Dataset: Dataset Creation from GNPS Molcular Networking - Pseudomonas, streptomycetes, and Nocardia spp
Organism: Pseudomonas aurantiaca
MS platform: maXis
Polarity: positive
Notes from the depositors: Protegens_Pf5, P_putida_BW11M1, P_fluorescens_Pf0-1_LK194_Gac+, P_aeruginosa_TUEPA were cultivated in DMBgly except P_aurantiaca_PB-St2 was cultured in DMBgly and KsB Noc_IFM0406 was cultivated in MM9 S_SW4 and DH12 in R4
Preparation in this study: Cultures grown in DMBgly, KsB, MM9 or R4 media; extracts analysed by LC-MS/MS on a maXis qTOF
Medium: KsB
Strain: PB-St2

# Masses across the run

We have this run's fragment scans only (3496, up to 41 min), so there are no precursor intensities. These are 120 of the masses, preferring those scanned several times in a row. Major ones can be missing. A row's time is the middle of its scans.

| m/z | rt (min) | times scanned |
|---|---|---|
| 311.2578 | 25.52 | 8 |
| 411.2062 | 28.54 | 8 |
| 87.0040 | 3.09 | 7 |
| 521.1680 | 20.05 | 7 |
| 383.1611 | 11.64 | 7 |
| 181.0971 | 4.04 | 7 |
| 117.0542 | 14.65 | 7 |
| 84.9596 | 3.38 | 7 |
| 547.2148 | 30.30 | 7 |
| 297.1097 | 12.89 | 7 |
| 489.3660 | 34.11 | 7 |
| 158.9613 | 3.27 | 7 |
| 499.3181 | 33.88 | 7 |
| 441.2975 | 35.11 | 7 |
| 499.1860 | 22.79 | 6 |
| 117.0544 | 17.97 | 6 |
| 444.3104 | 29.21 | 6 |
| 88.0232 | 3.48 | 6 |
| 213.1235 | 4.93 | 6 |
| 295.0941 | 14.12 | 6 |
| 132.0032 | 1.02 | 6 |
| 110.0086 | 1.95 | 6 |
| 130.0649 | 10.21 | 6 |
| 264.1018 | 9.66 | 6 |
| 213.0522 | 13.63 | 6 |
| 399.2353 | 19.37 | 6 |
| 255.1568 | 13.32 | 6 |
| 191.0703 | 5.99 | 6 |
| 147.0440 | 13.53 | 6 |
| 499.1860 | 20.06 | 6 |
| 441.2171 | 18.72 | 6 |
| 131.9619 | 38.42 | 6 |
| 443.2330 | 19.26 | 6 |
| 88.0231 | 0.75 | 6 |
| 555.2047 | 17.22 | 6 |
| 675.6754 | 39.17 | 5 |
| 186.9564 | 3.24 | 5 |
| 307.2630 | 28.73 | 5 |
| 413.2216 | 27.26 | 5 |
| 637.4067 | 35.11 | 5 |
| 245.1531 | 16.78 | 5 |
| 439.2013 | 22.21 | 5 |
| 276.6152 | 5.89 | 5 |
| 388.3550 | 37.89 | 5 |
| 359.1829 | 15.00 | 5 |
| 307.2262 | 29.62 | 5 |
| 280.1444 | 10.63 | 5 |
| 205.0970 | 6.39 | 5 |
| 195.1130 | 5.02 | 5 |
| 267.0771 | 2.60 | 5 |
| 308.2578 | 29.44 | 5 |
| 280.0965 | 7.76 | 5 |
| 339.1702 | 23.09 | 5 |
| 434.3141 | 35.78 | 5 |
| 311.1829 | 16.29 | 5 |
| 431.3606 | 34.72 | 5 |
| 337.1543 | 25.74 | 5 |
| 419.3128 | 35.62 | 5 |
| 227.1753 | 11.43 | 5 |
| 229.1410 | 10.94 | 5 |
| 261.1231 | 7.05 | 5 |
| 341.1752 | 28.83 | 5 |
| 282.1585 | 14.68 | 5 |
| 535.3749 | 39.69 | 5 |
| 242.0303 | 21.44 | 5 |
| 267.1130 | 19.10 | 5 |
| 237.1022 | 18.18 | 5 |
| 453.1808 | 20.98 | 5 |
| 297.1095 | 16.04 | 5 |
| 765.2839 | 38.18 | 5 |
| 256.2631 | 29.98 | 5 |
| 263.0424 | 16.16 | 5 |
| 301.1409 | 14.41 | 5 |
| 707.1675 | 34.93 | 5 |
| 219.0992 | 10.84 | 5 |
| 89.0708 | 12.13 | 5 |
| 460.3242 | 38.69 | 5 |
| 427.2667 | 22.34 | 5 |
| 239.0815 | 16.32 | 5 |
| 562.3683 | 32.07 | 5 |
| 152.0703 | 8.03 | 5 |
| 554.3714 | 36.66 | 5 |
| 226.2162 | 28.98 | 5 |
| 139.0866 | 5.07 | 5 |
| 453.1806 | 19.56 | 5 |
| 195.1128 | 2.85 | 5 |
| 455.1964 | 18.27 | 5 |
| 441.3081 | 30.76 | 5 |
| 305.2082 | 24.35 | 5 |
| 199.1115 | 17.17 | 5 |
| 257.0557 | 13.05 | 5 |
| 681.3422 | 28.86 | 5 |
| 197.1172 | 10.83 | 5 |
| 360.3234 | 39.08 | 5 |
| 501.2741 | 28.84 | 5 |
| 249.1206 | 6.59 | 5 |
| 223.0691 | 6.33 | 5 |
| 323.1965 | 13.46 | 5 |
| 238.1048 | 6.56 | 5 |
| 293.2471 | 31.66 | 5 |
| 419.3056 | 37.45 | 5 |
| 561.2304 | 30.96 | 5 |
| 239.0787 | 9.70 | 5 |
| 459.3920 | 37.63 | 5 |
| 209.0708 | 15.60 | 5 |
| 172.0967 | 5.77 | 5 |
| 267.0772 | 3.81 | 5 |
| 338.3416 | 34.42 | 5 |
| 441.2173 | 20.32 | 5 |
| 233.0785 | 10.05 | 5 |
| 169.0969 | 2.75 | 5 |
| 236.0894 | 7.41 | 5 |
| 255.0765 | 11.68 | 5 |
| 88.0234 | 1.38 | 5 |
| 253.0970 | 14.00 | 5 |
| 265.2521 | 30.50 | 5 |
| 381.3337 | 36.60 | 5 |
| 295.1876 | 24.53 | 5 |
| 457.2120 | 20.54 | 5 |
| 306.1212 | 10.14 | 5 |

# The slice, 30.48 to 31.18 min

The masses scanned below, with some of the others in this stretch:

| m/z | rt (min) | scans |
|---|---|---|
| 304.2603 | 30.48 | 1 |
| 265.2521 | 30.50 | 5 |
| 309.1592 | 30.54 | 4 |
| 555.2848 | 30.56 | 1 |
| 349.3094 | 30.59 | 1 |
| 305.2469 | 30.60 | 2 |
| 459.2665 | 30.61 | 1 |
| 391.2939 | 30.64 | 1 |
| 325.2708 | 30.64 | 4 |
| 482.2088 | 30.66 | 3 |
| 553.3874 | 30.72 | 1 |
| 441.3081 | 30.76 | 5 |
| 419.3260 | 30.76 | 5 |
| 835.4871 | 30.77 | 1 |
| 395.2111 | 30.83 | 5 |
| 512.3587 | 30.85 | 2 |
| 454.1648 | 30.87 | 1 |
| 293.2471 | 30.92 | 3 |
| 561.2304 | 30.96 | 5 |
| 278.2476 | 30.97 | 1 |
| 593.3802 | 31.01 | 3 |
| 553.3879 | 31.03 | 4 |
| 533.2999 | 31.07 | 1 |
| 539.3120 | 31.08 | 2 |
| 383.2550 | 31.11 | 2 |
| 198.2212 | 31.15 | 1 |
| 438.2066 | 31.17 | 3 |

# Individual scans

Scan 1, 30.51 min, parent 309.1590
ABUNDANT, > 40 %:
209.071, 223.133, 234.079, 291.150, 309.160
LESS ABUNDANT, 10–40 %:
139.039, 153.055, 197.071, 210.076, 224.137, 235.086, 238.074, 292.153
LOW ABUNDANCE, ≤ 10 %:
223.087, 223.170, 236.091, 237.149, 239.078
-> C19H21N2O2+; most likely C19H20N2O2 as [M+H]+. No structure assigned.
Peak assignments: m/z 309.160 precursor | m/z 291.150 C19H19N2O+ loss of H2O | m/z 238.074 C14H10N2O2+• | m/z 235.086 C15H11N2O+ loss of C4H10O | m/z 234.079 C15H10N2O+• | m/z 223.087 C14H11N2O+ loss of C5H10O | m/z 209.071 C13H9N2O+ | m/z 197.071 C12H9N2O+

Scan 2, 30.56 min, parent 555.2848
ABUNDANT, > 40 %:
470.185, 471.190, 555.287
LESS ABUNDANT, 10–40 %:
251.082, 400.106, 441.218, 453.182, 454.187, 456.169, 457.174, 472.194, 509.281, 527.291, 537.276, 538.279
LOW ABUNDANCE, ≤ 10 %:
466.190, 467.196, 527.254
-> Mass differences fit H2O to 537.276, CO to 527.291, C2H4 to 527.254, CH2O2 to 509.281. Candidate ion formulas, none certain: C26H43N4O7S+ 0.18. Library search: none.

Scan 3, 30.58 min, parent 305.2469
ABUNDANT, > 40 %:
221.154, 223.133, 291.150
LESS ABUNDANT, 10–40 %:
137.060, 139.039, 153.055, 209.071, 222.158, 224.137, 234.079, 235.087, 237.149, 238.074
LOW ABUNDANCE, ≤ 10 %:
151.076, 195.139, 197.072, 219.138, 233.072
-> No formula scored well. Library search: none.

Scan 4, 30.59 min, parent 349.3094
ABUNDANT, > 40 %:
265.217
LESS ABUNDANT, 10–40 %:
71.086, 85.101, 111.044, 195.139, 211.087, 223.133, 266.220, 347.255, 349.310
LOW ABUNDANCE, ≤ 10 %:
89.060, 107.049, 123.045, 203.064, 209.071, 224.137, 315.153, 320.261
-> C23H41O2+; most likely C23H40O2 as [M+H]+. No structure assigned.
Structure candidates for C23H40O2 [M+H]+, most likely first: 4-heptadecylcatechol, CCCCCCCCCCCCCCCCCc1ccc(O)c(O)c1 (20%) | 5-Heptadecylresorcinol, CCCCCCCCCCCCCCCCCc1cc(O)cc(O)c1 (4%) | Resorcinin, CC(C)CCCCCCCCc1c(O)cc(CCCC(C)C)cc1O (3%) | something else (73%)
Peak assignments: m/z 349.310 precursor | m/z 265.217 C17H29O2+ loss of C6H12 | m/z 195.139 C12H19O2+ | m/z 123.045 C7H7O2+ | m/z 111.044 C6H7O2+ | m/z 107.049 C7H7O+ | m/z 85.101 C6H13+ | m/z 71.086 C5H11+

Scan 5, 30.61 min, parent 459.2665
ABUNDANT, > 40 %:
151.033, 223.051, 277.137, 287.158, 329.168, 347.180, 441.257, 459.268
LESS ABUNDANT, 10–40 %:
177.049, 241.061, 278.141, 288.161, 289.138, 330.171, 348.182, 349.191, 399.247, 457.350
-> Mass differences fit H2O to 441.257, C2H4O2 to 399.247. Candidate ion formulas, none certain: C20H40N2NaO8+ 0.70. Top candidate: [M+Na]+ of C20H40N2O8. Assuming C20H40N2NaO8+: peaks explained: 441.257 C20H38N2NaO7+, 399.247 C18H36N2NaO6+, 347.180 C13H28N2NaO7+, 329.168 C13H26N2NaO6+, 289.138 C10H22N2NaO6+, 287.158 C11H24N2NaO5+, 277.137 C9H22N2NaO6+, 177.049 C3H10N2NaO5+. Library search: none.

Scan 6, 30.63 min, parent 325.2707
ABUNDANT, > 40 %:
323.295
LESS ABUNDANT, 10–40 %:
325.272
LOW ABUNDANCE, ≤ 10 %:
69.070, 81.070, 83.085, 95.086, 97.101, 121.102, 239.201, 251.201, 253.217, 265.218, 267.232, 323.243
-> Composition C18H38NaO3+; not identified further. This ion alone may not settle the call. Much of the strong signal is not assigned to this ion.

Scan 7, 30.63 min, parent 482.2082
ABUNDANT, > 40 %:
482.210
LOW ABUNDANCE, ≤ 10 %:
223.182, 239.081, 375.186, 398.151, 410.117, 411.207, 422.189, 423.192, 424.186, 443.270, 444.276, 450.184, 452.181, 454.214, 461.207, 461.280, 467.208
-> Mass differences fit CO to 454.214, CH4O to 450.184, C2H4O2 to 422.189. No formula scored well. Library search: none.

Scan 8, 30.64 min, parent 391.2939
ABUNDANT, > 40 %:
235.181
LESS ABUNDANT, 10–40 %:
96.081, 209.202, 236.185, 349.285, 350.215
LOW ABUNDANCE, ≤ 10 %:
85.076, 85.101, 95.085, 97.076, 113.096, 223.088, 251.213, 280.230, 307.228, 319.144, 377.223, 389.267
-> Mass differences fit C2H2O to 349.285. Small ions: 113.096 C7H13O+, 97.076 C5H9N2+, 96.081 C6H10N+, 85.076 C4H9N2+. Candidate ion formulas, none certain: C23H39N2O3+ 0.18. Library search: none.

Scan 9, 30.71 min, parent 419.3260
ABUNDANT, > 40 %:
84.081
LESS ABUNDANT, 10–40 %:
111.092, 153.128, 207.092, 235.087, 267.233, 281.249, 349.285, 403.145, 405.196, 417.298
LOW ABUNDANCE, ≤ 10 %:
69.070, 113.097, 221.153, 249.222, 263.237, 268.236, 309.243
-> Small ions: 153.128 C10H17O+, 113.097 C7H13O+, 111.092 C6H11N2+, 84.081 C5H10N+, 69.070 C5H9+. No formula scored well. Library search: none.

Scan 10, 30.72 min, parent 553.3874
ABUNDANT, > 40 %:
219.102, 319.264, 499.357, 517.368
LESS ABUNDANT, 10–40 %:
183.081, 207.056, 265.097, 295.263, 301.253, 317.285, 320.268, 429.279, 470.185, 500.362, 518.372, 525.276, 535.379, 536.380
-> Composition C35H53O5+; not identified further.
Peak assignments: m/z 535.379 C35H51O4+ loss of H2O | m/z 517.368 C35H49O3+ loss of 2 H2O | m/z 499.357 C35H47O2+ loss of 3 H2O | m/z 319.264 C21H35O2+ | m/z 317.285 C22H37O+ | m/z 301.253 C21H33O+ | m/z 295.263 C19H35O2+ | m/z 219.102 C13H15O3+ | m/z 183.081 C13H11O+

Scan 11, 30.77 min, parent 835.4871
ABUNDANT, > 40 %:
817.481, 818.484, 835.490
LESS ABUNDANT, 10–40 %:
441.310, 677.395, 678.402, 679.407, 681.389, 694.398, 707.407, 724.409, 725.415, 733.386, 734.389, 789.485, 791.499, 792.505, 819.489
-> Mass differences fit H2O to 817.481, CO2 to 791.499, CH2O2 to 789.485. No formula scored well. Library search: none.

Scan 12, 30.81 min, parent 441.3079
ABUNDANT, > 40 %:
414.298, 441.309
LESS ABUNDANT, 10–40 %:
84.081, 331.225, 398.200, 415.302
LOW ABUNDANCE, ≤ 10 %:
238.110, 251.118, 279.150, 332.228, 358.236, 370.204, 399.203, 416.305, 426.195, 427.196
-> Mass differences fit HCN to 414.298. Small ions: 84.081 C5H10N+. No formula scored well. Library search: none.

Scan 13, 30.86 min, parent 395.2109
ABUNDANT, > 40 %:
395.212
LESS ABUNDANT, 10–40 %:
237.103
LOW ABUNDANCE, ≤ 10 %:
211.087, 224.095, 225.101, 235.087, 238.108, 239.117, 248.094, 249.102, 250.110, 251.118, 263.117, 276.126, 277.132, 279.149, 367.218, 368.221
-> Mass differences fit CO to 367.218. Candidate ion formulas, none certain: C27H27N2O+ 0.44. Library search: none.

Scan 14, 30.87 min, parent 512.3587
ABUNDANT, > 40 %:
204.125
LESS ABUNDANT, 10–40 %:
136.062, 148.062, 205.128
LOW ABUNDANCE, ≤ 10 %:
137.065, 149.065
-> Small ions: 148.062 C6H6N5+, 136.062 C5H6N5+. No formula scored well. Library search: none.

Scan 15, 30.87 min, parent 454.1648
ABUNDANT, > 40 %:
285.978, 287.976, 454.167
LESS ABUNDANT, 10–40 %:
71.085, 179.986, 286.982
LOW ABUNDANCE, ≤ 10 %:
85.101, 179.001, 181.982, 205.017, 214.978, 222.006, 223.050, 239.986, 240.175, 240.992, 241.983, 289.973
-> Small ions: 85.101 C6H13+, 71.085 C5H11+. No formula scored well. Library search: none.

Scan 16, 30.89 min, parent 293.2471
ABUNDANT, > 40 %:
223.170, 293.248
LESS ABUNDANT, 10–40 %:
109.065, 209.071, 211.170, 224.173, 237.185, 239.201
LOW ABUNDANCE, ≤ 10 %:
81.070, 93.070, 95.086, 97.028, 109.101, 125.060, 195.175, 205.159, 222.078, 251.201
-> Composition C19H33O2+; not identified further.
Peak assignments: m/z 293.248 precursor | m/z 251.201 C16H27O2+ loss of C3H6 | m/z 239.201 C15H27O2+ loss of C4H6 | m/z 237.185 C15H25O2+ loss of C4H8 | m/z 223.170 C14H23O2+ loss of C5H10 | m/z 211.170 C13H23O2+ loss of C6H10 | m/z 205.159 C14H21O+ loss of C5H12O | m/z 195.175 C13H23O+ loss of C6H10O | m/z 125.060 C7H9O2+ | m/z 109.101 C8H13+ | m/z 109.065 C7H9O+ | m/z 97.028 C5H5O2+ | m/z 95.086 C7H11+ | m/z 93.070 C7H9+ | m/z 81.070 C6H9+

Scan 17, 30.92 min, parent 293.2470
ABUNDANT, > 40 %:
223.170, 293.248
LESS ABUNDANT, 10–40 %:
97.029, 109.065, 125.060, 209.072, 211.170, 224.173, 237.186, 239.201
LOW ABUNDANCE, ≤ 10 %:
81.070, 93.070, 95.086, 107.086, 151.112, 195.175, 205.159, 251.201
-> Composition C19H33O2+; not identified further.
Peak assignments: m/z 293.248 precursor | m/z 251.201 C16H27O2+ loss of C3H6 | m/z 239.201 C15H27O2+ loss of C4H6 | m/z 237.186 C15H25O2+ loss of C4H8 | m/z 223.170 C14H23O2+ loss of C5H10 | m/z 211.170 C13H23O2+ loss of C6H10 | m/z 205.159 C14H21O+ loss of C5H12O | m/z 195.175 C13H23O+ loss of C6H10O | m/z 151.112 C10H15O+ | m/z 125.060 C7H9O2+ | m/z 109.065 C7H9O+ | m/z 107.086 C8H11+ | m/z 97.029 C5H5O2+ | m/z 95.086 C7H11+ | m/z 93.070 C7H9+ | m/z 81.070 C6H9+

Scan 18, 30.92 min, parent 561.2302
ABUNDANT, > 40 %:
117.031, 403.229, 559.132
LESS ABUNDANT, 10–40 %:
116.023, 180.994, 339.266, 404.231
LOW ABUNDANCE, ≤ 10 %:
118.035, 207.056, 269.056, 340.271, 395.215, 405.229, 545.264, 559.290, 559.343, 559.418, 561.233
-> C28H42NaO6S2+; most likely C28H42O6S2 as [M+Na]+. No structure assigned. This scan alone may not settle the call.
Structure candidates for C28H42O6S2 [M+Na]+, most likely first: CCCCCCCCCCCCCCCC(S(=O)(=O)Oc1ccccc1)S(=O)(=O)Oc1ccccc1 (in silico) (11%) | something else (89%)
Peak assignments: m/z 561.233 precursor | m/z 339.266 C22H36NaO+ | m/z 180.994 C6H6NaO3S+ | m/z 117.031 C6H6NaO+ | m/z 116.023 C6H5NaO+•

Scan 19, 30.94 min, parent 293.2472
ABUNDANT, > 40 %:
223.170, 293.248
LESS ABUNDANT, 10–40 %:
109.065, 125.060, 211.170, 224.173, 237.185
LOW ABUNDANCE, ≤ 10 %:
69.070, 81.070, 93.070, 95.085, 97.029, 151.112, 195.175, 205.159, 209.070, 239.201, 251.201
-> Composition C19H33O2+; not identified further.
Peak assignments: m/z 293.248 precursor | m/z 251.201 C16H27O2+ loss of C3H6 | m/z 239.201 C15H27O2+ loss of C4H6 | m/z 237.185 C15H25O2+ loss of C4H8 | m/z 223.170 C14H23O2+ loss of C5H10 | m/z 211.170 C13H23O2+ loss of C6H10 | m/z 205.159 C14H21O+ loss of C5H12O | m/z 195.175 C13H23O+ loss of C6H10O | m/z 151.112 C10H15O+ | m/z 125.060 C7H9O2+ | m/z 109.065 C7H9O+ | m/z 97.029 C5H5O2+ | m/z 95.085 C7H11+ | m/z 93.070 C7H9+ | m/z 81.070 C6H9+ | m/z 69.070 C5H9+

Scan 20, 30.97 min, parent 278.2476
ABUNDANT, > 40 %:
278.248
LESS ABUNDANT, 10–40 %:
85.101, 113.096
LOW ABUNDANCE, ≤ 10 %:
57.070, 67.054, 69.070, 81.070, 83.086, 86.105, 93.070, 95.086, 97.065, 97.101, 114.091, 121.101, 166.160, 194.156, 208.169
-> Best ion formula, uncertain: C18H32NO+.
Peak assignments: m/z 278.248 precursor | m/z 166.160 C11H20N+ | m/z 121.101 C9H13+ | m/z 113.096 C7H13O+ | m/z 97.101 C7H13+ | m/z 97.065 C6H9O+ | m/z 95.086 C7H11+ | m/z 93.070 C7H9+ | m/z 85.101 C6H13+ | m/z 83.086 C6H11+ | m/z 81.070 C6H9+ | m/z 69.070 C5H9+ | m/z 67.054 C5H7+ | m/z 57.070 C4H9+

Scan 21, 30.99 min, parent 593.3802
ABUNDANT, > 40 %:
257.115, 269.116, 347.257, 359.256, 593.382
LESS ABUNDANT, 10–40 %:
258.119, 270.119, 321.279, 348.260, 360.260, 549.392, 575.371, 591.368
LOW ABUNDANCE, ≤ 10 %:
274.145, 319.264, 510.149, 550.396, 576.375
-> C35H54NaO6+; most likely C35H54O6 as [M+Na]+. No structure assigned.
Peak assignments: m/z 593.382 precursor | m/z 575.371 C35H52NaO5+ loss of H2O | m/z 549.392 C34H54NaO4+ loss of CO2 | m/z 359.256 C21H36NaO3+ | m/z 347.257 C20H36NaO3+ | m/z 321.279 C21H37O2+ | m/z 319.264 C21H35O2+ | m/z 269.116 C15H18NaO3+ | m/z 257.115 C14H18NaO3+

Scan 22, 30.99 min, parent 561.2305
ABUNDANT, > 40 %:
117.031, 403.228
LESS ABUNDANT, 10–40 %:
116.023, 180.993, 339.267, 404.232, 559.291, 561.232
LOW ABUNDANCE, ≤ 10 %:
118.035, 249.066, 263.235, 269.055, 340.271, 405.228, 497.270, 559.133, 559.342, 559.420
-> C28H42NaO6S2+; most likely C28H42O6S2 as [M+Na]+. No structure assigned.
Structure candidates for C28H42O6S2 [M+Na]+, most likely first: CCCCCCCCCCCCCCCC(S(=O)(=O)Oc1ccccc1)S(=O)(=O)Oc1ccccc1 (in silico) (13%) | diphenyl hexadecane-1,16-disulfonate, O=S(=O)(CCCCCCCCCCCCCCCCS(=O)(=O)Oc1ccccc1)Oc1ccccc1 (5%) | something else (82%)
Peak assignments: m/z 561.232 precursor | m/z 497.270 C28H42NaO4S+ loss of O2S | m/z 339.267 C22H36NaO+ | m/z 263.235 C16H32NaO+ | m/z 180.993 C6H6NaO3S+ | m/z 117.031 C6H6NaO+ | m/z 116.023 C6H5NaO+•

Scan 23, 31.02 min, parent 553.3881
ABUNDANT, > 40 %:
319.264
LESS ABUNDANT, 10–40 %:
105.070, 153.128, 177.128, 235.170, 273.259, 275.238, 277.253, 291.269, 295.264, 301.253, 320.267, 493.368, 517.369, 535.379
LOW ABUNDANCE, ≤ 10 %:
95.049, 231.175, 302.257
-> Comes out with scan 21, and the two masses fit one molecule, C35H54O6, as [M+Na]+ there and [M+H-H2O]+ here. So this ion is probably C35H53O5+.
Peak assignments: m/z 535.379 C35H51O4+ loss of H2O | m/z 517.369 C35H49O3+ loss of 2 H2O | m/z 493.368 C33H49O3+ loss of C2H4O2 | m/z 319.264 C21H35O2+ | m/z 301.253 C21H33O+ | m/z 295.264 C19H35O2+ | m/z 291.269 C20H35O+ | m/z 277.253 C19H33O+ | m/z 275.238 C19H31O+ | m/z 273.259 C20H33+ | m/z 235.170 C15H23O2+ | m/z 231.175 C16H23O+ | m/z 177.128 C12H17O+ | m/z 153.128 C10H17O+ | m/z 105.070 C8H9+ | m/z 95.049 C6H7O+

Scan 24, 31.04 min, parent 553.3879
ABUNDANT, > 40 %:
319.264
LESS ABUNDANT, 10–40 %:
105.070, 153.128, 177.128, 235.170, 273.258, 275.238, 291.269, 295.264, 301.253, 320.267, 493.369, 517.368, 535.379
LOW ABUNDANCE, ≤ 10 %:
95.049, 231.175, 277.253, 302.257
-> Elutes with scan 21, and the two masses fit one molecule, C35H54O6, as [M+Na]+ there and [M+H-H2O]+ here. The ion is then C35H53O5+.
Peak assignments: m/z 535.379 C35H51O4+ loss of H2O | m/z 517.368 C35H49O3+ loss of 2 H2O | m/z 493.369 C33H49O3+ loss of C2H4O2 | m/z 319.264 C21H35O2+ | m/z 301.253 C21H33O+ | m/z 295.264 C19H35O2+ | m/z 291.269 C20H35O+ | m/z 277.253 C19H33O+ | m/z 275.238 C19H31O+ | m/z 273.258 C20H33+ | m/z 235.170 C15H23O2+ | m/z 231.175 C16H23O+ | m/z 177.128 C12H17O+ | m/z 153.128 C10H17O+ | m/z 105.070 C8H9+ | m/z 95.049 C6H7O+

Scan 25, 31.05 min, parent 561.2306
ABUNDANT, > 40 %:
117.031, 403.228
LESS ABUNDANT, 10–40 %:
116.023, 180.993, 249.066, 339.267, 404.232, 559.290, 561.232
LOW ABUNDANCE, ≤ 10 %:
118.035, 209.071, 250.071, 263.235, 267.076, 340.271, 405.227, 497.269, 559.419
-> C28H42NaO6S2+; most likely C28H42O6S2 as [M+Na]+. No structure assigned.
Structure candidates for C28H42O6S2 [M+Na]+, most likely first: CCCCCCCCCCCCCCCC(S(=O)(=O)Oc1ccccc1)S(=O)(=O)Oc1ccccc1 (in silico) (13%) | diphenyl hexadecane-1,16-disulfonate, O=S(=O)(CCCCCCCCCCCCCCCCS(=O)(=O)Oc1ccccc1)Oc1ccccc1 (5%) | something else (82%)
Peak assignments: m/z 561.232 precursor | m/z 497.269 C28H42NaO4S+ loss of O2S | m/z 339.267 C22H36NaO+ | m/z 263.235 C16H32NaO+ | m/z 180.993 C6H6NaO3S+ | m/z 117.031 C6H6NaO+ | m/z 116.023 C6H5NaO+•

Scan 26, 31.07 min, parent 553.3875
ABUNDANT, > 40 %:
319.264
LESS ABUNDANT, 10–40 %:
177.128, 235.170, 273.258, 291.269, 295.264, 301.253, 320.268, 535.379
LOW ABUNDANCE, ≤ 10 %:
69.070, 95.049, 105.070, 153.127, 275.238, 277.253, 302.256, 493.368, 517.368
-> Elutes with scan 21, and the two masses fit one molecule, C35H54O6, as [M+Na]+ there and [M+H-H2O]+ here. That would make the ion C35H53O5+.
Peak assignments: m/z 535.379 C35H51O4+ loss of H2O | m/z 517.368 C35H49O3+ loss of 2 H2O | m/z 493.368 C33H49O3+ loss of C2H4O2 | m/z 319.264 C21H35O2+ | m/z 301.253 C21H33O+ | m/z 295.264 C19H35O2+ | m/z 291.269 C20H35O+ | m/z 277.253 C19H33O+ | m/z 275.238 C19H31O+ | m/z 273.258 C20H33+ | m/z 235.170 C15H23O2+ | m/z 177.128 C12H17O+ | m/z 153.127 C10H17O+ | m/z 105.070 C8H9+ | m/z 95.049 C6H7O+ | m/z 69.070 C5H9+

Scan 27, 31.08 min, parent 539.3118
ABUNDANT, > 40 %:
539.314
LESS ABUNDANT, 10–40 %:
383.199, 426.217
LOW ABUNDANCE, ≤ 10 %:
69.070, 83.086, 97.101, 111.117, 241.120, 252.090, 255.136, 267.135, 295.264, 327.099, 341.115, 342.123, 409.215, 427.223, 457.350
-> Small ions: 111.117 C8H15+, 97.101 C7H13+, 83.086 C6H11+, 69.070 C5H9+. No formula scored well. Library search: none.

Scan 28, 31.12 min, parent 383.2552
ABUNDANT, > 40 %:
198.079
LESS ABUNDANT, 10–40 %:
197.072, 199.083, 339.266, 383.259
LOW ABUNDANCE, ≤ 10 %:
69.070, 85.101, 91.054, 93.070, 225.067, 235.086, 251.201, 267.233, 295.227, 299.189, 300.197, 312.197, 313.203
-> Mass differences fit CO2 to 339.266. Small ions: 91.054 C7H7+. No formula scored well. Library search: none.

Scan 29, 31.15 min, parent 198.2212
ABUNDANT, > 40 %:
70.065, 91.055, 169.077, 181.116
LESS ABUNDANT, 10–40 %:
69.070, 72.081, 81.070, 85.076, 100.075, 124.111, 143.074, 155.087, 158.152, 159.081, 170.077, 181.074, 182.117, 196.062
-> Best ion formula, uncertain: C13H28N+.

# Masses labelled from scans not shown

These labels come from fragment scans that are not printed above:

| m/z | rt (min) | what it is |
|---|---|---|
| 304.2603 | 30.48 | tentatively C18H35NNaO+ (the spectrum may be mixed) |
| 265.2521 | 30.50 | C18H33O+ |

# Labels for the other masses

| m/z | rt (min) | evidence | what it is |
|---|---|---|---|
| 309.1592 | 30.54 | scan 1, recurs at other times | probably C19H20N2O2 [M+H]+ (perhaps background, or a peak's tail) |
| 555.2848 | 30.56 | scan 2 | unlabelled |
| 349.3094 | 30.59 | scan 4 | probably C23H40O2 [M+H]+ |
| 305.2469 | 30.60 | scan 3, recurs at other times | unlabelled (perhaps background, or a peak's tail) |
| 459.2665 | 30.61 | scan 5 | unlabelled |
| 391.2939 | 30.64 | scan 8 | unlabelled |
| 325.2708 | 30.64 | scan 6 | probably C18H38NaO3+ (the spectrum may be mixed) |
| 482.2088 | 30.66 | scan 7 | unlabelled |
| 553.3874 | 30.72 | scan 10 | C35H53O5+ |
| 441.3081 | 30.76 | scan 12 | unlabelled |
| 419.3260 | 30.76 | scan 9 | unlabelled |
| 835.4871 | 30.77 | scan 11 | unlabelled |
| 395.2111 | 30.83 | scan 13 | unlabelled |
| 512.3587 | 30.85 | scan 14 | unlabelled |
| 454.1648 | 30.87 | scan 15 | unlabelled |
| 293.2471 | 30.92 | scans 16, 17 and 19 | C19H33O2+ |
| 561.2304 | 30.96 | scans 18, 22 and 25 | probably C28H42O6S2 [M+Na]+ |
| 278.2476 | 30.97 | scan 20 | tentatively C18H32NO+ |
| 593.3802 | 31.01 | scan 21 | probably C35H54O6 [M+Na]+ |
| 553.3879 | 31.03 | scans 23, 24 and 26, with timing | probably [M+H-H2O]+ of the molecule that gives 593.3802 (C35H54O6) |
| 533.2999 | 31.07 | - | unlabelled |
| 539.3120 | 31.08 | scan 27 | unlabelled |
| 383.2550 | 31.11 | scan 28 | unlabelled |
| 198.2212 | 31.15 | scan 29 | tentatively C13H28N+ |
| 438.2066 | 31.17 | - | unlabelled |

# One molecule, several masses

- At 31.01 min, 2 masses probably come from one molecule, C35H54O6: 593.3802 [M+Na]+ and 553.3879 [M+H-H2O]+.